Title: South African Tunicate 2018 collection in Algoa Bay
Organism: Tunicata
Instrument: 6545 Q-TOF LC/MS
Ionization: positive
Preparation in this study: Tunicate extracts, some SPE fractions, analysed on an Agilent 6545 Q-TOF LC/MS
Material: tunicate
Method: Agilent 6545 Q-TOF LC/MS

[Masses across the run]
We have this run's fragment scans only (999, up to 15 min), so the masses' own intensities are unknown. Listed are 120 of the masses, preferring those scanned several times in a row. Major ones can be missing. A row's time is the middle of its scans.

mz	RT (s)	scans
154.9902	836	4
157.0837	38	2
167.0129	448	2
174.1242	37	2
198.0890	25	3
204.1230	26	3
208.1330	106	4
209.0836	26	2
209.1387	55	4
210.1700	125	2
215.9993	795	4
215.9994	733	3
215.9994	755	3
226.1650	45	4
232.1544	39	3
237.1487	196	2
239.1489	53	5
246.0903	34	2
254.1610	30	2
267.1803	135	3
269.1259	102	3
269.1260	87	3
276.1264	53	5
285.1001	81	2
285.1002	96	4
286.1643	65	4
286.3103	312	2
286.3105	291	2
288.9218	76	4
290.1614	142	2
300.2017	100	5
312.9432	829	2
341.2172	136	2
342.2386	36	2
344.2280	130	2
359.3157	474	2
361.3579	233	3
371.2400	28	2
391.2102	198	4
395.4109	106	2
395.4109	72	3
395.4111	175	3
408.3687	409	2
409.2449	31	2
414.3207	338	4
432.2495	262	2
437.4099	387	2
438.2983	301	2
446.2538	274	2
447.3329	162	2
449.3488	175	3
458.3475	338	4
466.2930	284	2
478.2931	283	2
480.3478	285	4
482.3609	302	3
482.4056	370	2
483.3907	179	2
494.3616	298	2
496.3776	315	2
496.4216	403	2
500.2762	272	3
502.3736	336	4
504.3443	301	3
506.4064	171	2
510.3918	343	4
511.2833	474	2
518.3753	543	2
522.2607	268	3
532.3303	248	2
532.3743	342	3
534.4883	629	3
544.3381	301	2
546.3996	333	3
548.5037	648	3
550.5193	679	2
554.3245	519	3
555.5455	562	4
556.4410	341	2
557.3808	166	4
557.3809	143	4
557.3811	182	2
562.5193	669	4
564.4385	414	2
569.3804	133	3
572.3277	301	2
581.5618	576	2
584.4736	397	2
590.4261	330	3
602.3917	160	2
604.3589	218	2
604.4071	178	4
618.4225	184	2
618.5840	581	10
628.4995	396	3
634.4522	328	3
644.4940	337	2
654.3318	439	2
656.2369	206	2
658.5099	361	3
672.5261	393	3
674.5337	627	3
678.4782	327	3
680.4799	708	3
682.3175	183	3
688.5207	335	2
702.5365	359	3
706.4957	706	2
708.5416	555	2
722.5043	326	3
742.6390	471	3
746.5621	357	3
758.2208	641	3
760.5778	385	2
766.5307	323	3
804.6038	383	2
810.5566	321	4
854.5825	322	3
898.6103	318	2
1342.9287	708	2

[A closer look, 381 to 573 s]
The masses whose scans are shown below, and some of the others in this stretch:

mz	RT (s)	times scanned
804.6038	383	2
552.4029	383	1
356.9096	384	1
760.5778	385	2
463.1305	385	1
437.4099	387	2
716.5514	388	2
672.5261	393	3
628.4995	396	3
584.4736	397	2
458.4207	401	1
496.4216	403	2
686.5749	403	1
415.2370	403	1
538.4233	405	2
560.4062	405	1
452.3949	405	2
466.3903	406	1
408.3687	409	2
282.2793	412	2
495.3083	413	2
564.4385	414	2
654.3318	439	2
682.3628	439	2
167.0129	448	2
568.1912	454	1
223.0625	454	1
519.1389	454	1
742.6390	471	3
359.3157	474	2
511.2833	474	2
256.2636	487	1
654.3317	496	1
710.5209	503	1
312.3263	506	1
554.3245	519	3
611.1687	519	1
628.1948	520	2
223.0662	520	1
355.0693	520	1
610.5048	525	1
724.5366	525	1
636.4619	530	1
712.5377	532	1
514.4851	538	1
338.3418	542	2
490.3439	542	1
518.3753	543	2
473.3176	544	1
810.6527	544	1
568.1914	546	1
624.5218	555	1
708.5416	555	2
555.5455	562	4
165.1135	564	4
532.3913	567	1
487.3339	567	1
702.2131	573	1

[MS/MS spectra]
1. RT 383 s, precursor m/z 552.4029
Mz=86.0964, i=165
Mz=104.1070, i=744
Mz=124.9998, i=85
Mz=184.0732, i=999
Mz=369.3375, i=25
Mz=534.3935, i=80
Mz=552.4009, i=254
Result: [M+H]+ of LPC 20:0, C28H58NO7P (rule-based lipid annotation). Branching and the place of the chain on the backbone are not determined.
Fragment ions:
- 86.0964: C5H12N+
- 104.1070: C5H14NO+
- 124.9998: C2H6O4P+
- 184.0732: C5H15NO4P+
- 534.3935: C28H57NO6P+ (H2O lost)
- 552.4009: C28H59NO7P+ (precursor)

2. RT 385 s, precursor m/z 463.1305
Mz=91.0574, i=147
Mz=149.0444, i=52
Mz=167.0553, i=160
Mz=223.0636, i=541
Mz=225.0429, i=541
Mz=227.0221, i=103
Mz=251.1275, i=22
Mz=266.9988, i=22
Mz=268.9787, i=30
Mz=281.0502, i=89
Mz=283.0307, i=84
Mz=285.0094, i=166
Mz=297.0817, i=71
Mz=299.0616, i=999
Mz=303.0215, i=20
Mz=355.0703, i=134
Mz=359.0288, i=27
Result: Likely siloxane background ion.

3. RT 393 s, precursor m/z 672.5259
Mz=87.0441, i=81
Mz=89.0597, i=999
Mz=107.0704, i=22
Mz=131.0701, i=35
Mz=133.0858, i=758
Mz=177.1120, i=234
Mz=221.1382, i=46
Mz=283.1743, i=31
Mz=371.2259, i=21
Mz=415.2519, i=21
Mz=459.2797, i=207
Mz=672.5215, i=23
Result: C34H74NO11+; most likely C34H70O11 as [M+NH4]+. No structure assigned.
Fragment ions:
- 87.0441: C4H7O2+
- 89.0597: C4H9O2+
- 133.0858: C6H13O3+
- 177.1120: C8H17O4+
- 221.1382: C10H21O5+
- 459.2797: C20H43O11+
- 672.5215: C34H74NO11+ (precursor)
Candidates for C34H70O11 [M+NH4]+, with the chance of each:
- CCCCCCCCCCCCCCOCCOCCOCCOCCOCCOCCOCCOCCOCCOCCO: 0.28
- CCCCCCCCCCCCC(C)OCCOCCOCCOCCOCCOCCOCCOCCOCCOCCO (in silico): 0.05
- something else: 0.67

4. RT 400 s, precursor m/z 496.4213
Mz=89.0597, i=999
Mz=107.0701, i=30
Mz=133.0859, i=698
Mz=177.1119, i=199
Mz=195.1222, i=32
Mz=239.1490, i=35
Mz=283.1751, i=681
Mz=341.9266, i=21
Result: C26H58NO7+; most likely C26H54O7 as [M+NH4]+. No structure assigned.
Fragment ions:
- 283.1751: C12H27O7+

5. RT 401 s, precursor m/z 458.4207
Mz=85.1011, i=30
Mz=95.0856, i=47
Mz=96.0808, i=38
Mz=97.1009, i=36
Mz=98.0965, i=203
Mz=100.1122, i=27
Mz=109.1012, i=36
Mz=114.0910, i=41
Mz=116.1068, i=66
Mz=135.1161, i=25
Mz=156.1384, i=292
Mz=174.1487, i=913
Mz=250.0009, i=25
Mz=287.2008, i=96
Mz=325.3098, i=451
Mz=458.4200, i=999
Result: Composition C27H56NO4+; not identified further.
Fragment ions:
- 95.0856: C7H11+
- 96.0808: C6H10N+
- 98.0965: C6H12N+
- 114.0910: C6H12NO+
- 116.1068: C6H14NO+
- 156.1384: C9H18NO+
- 174.1487: C9H20NO2+
- 325.3098: C21H41O2+
- 458.4200: C27H56NO4+ (precursor)

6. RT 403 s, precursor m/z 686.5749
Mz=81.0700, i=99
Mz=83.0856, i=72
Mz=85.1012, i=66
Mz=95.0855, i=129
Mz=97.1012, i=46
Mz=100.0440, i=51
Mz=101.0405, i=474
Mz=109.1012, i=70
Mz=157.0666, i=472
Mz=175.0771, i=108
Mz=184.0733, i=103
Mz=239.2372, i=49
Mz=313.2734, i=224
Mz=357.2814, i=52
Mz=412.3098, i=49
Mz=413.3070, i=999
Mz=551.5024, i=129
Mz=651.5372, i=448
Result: diacylglycerol; DG 16:0_24:6; C43H72O5; [M+NH4]+. Double-bond positions are not determined.
Fragment ions:
- 81.0700: C6H9+
- 83.0856: C6H11+
- 85.1012: C6H13+
- 95.0855: C7H11+
- 97.1012: C7H13+
- 109.1012: C8H13+
- 239.2372: C16H31O+
- 313.2734: C19H37O3+
- 551.5024: C35H67O4+
- 651.5372: C43H71O4+ (H2O + NH3 lost)

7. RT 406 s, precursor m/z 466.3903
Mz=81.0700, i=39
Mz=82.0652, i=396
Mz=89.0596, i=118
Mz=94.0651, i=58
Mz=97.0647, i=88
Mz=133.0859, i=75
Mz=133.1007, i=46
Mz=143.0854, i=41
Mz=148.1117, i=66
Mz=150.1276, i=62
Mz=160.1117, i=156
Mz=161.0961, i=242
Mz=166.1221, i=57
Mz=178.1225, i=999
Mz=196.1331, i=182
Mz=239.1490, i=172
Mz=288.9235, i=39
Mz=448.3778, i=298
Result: C28H52NO4+ fits the precursor's mass; [M+H]+ of C28H51NO4. Structure not assigned.
Fragment ions:
- 82.0652: C5H8N+
- 94.0651: C6H8N+
- 97.0647: C6H9O+
- 133.1007: C10H13+
- 143.0854: C11H11+
- 148.1117: C10H14N+
- 150.1276: C10H16N+
- 160.1117: C11H14N+
- 161.0961: C11H13O+
- 166.1221: C10H16NO+
- 178.1225: C11H16NO+
- 196.1331: C11H18NO2+
- 448.3778: C28H50NO3+ (H2O lost)

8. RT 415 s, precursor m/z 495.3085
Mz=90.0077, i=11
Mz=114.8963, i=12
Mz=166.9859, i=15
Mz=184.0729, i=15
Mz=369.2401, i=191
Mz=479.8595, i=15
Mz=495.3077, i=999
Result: Composition C29H44NaO5+; not identified further. Another ion of the same compound would help confirm this.
Fragment ions:
- 369.2401: C22H34NaO3+
- 495.3077: C29H44NaO5+ (precursor)

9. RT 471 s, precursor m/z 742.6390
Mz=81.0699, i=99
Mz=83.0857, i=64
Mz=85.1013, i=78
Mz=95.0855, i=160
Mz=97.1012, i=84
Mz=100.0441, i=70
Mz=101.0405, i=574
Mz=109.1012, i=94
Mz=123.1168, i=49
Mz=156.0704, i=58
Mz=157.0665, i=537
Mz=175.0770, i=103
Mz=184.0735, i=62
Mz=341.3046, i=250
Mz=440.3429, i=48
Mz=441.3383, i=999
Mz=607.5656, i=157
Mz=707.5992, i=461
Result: Fragments with one fitting formula: 109.1012 C8H13+, 97.1012 C7H13+, 95.0855 C7H11+, 85.1013 C6H13+, 83.0857 C6H11+, 81.0699 C6H9+.

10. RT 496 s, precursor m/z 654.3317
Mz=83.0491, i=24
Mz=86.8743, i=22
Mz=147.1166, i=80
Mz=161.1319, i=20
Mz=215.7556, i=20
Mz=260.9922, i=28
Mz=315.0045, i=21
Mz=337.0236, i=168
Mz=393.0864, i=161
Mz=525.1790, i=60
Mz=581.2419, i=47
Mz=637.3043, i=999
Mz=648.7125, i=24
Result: [M+NH4]+ of C33H50O8P2; best candidate, uncertain: CC(C)(C)c1ccc(OP2(=O)OCC3(CO2)COP(=O)(Oc2ccc(C(C)(C)C)cc2C(C)(C)C)OC3)c(C(C)(C)C)c1.
Fragment ions:
- 147.1166: C11H15+
- 337.0236: C11H15O8P2+
- 393.0864: C15H23O8P2+
- 525.1790: C25H35O8P2+
- 581.2419: C29H43O8P2+ (C4H11N lost)
- 637.3043: C33H51O8P2+ (NH3 lost)
Candidates for C33H50O8P2 [M+NH4]+, with the chance of each:
- CC(C)(C)c1ccc(OP2(=O)OCC3(CO2)COP(=O)(Oc2ccc(C(C)(C)C)cc2C(C)(C)C)OC3)c(C(C)(C)C)c1: 0.60
- something else: 0.40

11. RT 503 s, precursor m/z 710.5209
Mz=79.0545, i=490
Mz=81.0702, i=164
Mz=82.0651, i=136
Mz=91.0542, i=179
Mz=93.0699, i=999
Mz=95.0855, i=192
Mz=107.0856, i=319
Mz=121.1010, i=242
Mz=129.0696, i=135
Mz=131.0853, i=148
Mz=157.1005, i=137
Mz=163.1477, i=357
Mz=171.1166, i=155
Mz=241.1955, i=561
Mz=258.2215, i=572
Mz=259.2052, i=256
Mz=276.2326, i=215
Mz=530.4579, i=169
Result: Tentatively the lipid HexCer 34:4;O3 (C40H71NO9, [M+H]+).
Fragment ions:
- 79.0545: C6H7+
- 81.0702: C6H9+
- 82.0651: C5H8N+
- 91.0542: C7H7+
- 93.0699: C7H9+
- 95.0855: C7H11+
- 107.0856: C8H11+
- 121.1010: C9H13+
- 129.0696: C10H9+
- 131.0853: C10H11+
- 157.1005: C12H13+
- 163.1477: C12H19+
- 171.1166: C13H15+
- 241.1955: C18H25+
- 258.2215: C18H28N+
- 259.2052: C18H27O+
- 276.2326: C18H30NO+
- 530.4579: C34H60NO3+

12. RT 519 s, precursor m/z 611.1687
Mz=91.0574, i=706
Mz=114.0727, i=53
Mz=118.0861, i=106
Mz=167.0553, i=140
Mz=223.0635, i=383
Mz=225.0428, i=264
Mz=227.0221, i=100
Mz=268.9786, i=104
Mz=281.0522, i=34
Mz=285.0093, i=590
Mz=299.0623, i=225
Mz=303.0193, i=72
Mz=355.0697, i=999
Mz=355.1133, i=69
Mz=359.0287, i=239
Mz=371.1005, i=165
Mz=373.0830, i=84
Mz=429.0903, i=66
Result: Likely siloxane background ion.

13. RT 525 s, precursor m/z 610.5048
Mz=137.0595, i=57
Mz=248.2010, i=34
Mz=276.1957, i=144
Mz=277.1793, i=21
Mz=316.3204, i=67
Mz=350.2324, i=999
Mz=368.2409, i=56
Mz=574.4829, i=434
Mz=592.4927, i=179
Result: C36H68NO6+; most likely C36H67NO6 as [M+H]+. No structure assigned. Some main peaks are unassigned, so the spectrum may be mixed.

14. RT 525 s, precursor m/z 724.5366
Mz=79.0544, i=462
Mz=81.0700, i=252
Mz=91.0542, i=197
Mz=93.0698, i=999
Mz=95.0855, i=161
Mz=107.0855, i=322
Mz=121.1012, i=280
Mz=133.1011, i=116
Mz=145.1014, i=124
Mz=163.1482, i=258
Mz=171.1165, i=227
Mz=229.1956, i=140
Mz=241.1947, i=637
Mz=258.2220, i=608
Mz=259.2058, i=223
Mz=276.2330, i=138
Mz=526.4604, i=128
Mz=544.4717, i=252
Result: Ranked ion formulas (unconfirmed): C41H74NO9+ 0.86. Top candidate: [M+H]+ of C41H73NO9. If C41H74NO9+: assigned ions: 544.4717 C35H62NO3+, 526.4604 C35H60NO2+, 276.2330 C18H30NO+, 259.2058 C18H27O+, 258.2220 C18H28N+, 241.1947 C18H25+, 229.1956 C17H25+, 171.1165 C13H15+, 163.1482 C12H19+, 145.1014 C11H13+, 133.1011 C10H13+, 121.1012 C9H13+, 107.0855 C8H11+, 95.0855 C7H11+, 93.0698 C7H9+, 91.0542 C7H7+, 81.0700 C6H9+, 79.0544 C6H7+. Mass differences fit C6H12O6 to 544.4717.

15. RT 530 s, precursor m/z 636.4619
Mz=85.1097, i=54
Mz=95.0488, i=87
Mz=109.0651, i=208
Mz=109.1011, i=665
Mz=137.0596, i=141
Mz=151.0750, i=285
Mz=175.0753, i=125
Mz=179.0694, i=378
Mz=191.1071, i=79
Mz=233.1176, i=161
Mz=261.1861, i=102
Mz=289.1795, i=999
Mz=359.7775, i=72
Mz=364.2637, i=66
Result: Fragments with one fitting formula: 109.1011 C8H13+, 109.0651 C7H9O+, 95.0488 C6H7O+.

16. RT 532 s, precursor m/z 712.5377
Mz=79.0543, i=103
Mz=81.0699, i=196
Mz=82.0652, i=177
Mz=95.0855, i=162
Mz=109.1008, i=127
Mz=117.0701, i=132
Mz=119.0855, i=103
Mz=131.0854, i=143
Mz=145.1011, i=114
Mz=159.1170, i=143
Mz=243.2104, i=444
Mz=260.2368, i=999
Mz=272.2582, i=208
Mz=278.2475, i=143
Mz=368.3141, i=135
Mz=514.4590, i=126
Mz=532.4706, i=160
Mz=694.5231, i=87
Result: Tentatively the lipid HexCer 34:3;O3 (C40H73NO9, [M+H]+).
Fragment ions:
- 79.0543: C6H7+
- 81.0699: C6H9+
- 82.0652: C5H8N+
- 95.0855: C7H11+
- 109.1008: C8H13+
- 117.0701: C9H9+
- 119.0855: C9H11+
- 131.0854: C10H11+
- 145.1011: C11H13+
- 159.1170: C12H15+
- 243.2104: C18H27+
- 260.2368: C18H30N+
- 272.2582: C16H34NO2+
- 278.2475: C18H32NO+
- 532.4706: C34H62NO3+
- 694.5231: C40H72NO8+ (H2O lost)

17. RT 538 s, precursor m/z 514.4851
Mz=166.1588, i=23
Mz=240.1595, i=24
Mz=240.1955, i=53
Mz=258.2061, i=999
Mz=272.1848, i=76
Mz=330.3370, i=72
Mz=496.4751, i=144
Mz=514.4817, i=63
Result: Ranked ion formulas (unconfirmed): C31H64NO4+ 0.84. Top candidate: [M+H]+ of C31H63NO4. If C31H64NO4+: fragment formulas: 330.3370 C20H44NO2+, 258.2061 C14H28NO3+, 240.1955 C14H26NO2+. Mass differences fit H2O to 496.4751.

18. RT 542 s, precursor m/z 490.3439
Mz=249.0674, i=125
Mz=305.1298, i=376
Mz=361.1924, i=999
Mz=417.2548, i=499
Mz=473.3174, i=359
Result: Ion formula probably C29H49NO3P+.
Fragment ions:
- 249.0674: C13H14O3P+
- 305.1298: C17H22O3P+
- 361.1924: C21H30O3P+
- 417.2548: C25H38O3P+ (C4H11N lost)
- 473.3174: C29H46O3P+ (NH3 lost)

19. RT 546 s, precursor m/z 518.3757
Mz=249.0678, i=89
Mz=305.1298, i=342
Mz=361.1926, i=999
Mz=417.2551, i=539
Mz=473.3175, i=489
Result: Ranked ion formulas (unconfirmed): C31H53NO3P+ 0.19. Mass differences fit C2H7N to 473.3175.

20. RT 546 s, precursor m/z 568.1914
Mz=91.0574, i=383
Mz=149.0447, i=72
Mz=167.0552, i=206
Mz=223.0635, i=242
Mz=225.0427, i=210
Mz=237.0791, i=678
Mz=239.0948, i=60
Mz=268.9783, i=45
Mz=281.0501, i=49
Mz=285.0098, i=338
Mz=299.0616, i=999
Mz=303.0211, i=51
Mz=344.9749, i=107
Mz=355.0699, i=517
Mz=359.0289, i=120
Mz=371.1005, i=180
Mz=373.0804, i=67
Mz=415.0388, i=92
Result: Likely siloxane background ion.

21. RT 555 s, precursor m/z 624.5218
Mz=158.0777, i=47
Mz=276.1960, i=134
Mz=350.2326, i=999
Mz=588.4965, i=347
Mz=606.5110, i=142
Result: Ion formula probably C37H70NO6+. Some main peaks are unassigned, so the spectrum may be mixed.

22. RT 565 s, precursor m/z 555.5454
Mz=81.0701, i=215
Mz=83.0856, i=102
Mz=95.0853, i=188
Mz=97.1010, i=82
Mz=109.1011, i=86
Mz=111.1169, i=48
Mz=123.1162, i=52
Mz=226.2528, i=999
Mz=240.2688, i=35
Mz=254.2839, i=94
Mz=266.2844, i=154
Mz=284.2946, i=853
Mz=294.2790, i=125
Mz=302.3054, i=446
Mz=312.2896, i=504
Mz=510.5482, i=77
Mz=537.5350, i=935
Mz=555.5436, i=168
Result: C34H71N2O3+; most likely C34H70N2O3 as [M+H]+. No structure assigned.
Fragment ions:
- 81.0701: C6H9+
- 83.0856: C6H11+
- 95.0853: C7H11+
- 97.1010: C7H13+
- 109.1011: C8H13+
- 111.1169: C8H15+
- 123.1162: C9H15+
- 226.2528: C15H32N+
- 254.2839: C17H36N+
- 266.2844: C18H36N+
- 284.2946: C18H38NO+
- 294.2790: C19H36NO+
- 302.3054: C18H40NO2+
- 312.2896: C19H38NO2+
- 537.5350: C34H69N2O2+ (H2O lost)
- 555.5436: C34H71N2O3+ (precursor)

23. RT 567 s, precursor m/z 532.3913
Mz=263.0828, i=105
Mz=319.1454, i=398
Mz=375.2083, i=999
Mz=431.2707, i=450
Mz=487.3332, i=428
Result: Composition C32H55NO3P+; not identified further.
Fragment ions:
- 263.0828: C14H16O3P+
- 319.1454: C18H24O3P+
- 375.2083: C22H32O3P+
- 431.2707: C26H40O3P+
- 487.3332: C30H48O3P+ (C2H7N lost)

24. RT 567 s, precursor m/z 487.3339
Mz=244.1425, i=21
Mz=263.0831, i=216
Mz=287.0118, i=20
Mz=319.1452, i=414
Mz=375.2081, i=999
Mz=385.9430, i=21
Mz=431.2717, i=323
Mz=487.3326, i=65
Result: C30H48O3P+; most likely C30H47O3P as [M+H]+. No structure assigned. Class: Benzene and substituted derivatives.
Fragment ions:
- 263.0831: C14H16O3P+
- 319.1452: C18H24O3P+
- 375.2081: C22H32O3P+
- 431.2717: C26H40O3P+ (C4H8 lost)
- 487.3326: C30H48O3P+ (precursor)
Candidates for C30H47O3P [M+H]+, with the chance of each:
- CCP(=O)(Oc1ccc(C(C)(C)C)cc1C(C)(C)C)Oc1ccc(C(C)(C)C)cc1C(C)(C)C (in silico): 0.08
- bis(2,4-ditert-butyl-6-methylphenyl) hydrogen phosphite, Cc1cc(C(C)(C)C)cc(C(C)(C)C)c1OP(O)Oc1c(C)cc(C(C)(C)C)cc1C(C)(C)C: 0.06
- bis(2,4-ditert-butylphenyl) ethyl phosphite, CCOP(Oc1ccc(C(C)(C)C)cc1C(C)(C)C)Oc1ccc(C(C)(C)C)cc1C(C)(C)C: 0.04
- bis(2,6-ditert-butyl-4-methylphenyl) hydrogen phosphite, Cc1cc(C(C)(C)C)c(OP(O)Oc2c(C(C)(C)C)cc(C)cc2C(C)(C)C)c(C(C)(C)C)c1: 0.04
- something else: 0.78

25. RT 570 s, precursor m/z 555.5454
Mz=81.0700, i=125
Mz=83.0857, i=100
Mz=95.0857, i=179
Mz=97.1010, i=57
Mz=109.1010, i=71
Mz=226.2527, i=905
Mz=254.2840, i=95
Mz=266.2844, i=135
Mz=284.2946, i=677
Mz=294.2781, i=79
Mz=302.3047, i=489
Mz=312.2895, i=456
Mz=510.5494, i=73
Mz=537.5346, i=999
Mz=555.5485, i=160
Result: C34H71N2O3+; most likely C34H70N2O3 as [M+H]+. No structure assigned.
Fragment ions:
- 81.0700: C6H9+
- 83.0857: C6H11+
- 95.0857: C7H11+
- 97.1010: C7H13+
- 109.1010: C8H13+
- 226.2527: C15H32N+
- 254.2840: C17H36N+
- 266.2844: C18H36N+
- 284.2946: C18H38NO+
- 294.2781: C19H36NO+
- 302.3047: C18H40NO2+
- 312.2895: C19H38NO2+
- 537.5346: C34H69N2O2+ (H2O lost)
- 555.5485: C34H71N2O3+ (precursor)

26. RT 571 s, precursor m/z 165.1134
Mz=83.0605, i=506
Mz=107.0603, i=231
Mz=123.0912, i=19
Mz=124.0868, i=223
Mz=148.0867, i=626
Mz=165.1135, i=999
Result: Composition C8H13N4+; not identified further.
Fragment ions:
- 83.0605: C4H7N2+ (C4H6N2 lost)
- 107.0603: C6H7N2+ (C2H6N2 lost)
- 124.0868: C6H10N3+ (C2H3N lost)
- 148.0867: C8H10N3+ (NH3 lost)
- 165.1135: C8H13N4+ (precursor)

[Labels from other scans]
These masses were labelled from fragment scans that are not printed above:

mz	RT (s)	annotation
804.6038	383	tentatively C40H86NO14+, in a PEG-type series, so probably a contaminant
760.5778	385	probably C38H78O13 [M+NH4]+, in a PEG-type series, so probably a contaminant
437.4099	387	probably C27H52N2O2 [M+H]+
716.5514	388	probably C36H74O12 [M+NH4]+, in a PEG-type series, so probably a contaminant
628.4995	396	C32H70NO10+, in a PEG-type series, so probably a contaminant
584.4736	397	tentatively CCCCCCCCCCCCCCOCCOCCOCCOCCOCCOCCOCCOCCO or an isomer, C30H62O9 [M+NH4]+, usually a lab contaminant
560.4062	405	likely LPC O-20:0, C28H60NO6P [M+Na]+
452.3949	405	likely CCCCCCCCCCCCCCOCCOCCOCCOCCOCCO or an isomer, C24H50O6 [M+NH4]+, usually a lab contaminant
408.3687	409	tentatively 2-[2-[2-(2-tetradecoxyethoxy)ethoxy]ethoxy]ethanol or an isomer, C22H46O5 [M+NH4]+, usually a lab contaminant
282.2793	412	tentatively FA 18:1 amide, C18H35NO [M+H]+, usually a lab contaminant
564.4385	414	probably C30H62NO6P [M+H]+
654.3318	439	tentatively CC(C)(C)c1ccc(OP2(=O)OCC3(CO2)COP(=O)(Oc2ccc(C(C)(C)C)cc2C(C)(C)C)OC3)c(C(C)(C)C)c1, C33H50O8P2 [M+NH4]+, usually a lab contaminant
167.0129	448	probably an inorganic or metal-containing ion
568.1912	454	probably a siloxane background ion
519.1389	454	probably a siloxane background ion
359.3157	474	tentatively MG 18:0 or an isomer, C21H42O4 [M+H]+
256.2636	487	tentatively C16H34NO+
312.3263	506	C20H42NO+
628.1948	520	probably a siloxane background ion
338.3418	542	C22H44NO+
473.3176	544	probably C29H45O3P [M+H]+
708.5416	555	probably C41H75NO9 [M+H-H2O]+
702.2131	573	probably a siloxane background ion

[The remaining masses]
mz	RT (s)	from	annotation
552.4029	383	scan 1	LPC 20:0, C28H58NO7P [M+H]+
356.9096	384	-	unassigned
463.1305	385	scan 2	probably a siloxane background ion
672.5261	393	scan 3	probably C34H70O11 [M+NH4]+, in a PEG-type series, so probably a contaminant
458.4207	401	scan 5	C27H56NO4+
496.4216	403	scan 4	probably C26H54O7 [M+NH4]+, in a PEG-type series, so probably a contaminant
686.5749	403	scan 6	DG 16:0_24:6, C43H72O5 [M+NH4]+
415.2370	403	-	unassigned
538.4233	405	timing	probably [M+H]+ of the molecule that gives 560.4062 (likely LPC O-20:0)
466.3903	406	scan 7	probably C28H51NO4 [M+H]+
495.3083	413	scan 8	probably C29H44NaO5+
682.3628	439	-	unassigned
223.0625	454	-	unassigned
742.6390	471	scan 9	unassigned
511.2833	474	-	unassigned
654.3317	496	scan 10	tentatively CC(C)(C)c1ccc(OP2(=O)OCC3(CO2)COP(=O)(Oc2ccc(C(C)(C)C)cc2C(C)(C)C)OC3)c(C(C)(C)C)c1, C33H50O8P2 [M+NH4]+, usually a lab contaminant
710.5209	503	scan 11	tentatively HexCer 34:4;O3, C40H71NO9 [M+H]+
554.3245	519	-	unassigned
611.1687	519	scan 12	probably a siloxane background ion
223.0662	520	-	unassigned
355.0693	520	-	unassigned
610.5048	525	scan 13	probably C36H67NO6 [M+H]+ (the spectrum may be mixed)
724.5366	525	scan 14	unassigned
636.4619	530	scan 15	unassigned
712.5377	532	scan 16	tentatively HexCer 34:3;O3, C40H73NO9 [M+H]+
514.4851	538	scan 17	unassigned
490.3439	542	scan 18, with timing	probably [M+NH4]+ of the molecule that gives 473.3176 (C29H45O3P)
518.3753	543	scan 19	unassigned
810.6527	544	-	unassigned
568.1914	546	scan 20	probably a siloxane background ion
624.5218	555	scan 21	tentatively C37H70NO6+ (the spectrum may be mixed)
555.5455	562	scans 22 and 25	probably C34H70N2O3 [M+H]+
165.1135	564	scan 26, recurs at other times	C8H13N4+ (perhaps background, or a peak's tail)
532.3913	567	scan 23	C32H55NO3P+
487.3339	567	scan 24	probably C30H47O3P [M+H]+

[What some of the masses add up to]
- At 405 s, 2 masses probably come from one molecule, likely LPC O-20:0 (C28H60NO6P): 560.4062 [M+Na]+ and 538.4233 [M+H]+.
- At 544 s, 2 masses probably come from one molecule, C29H45O3P: 473.3176 [M+H]+ and 490.3439 [M+NH4]+.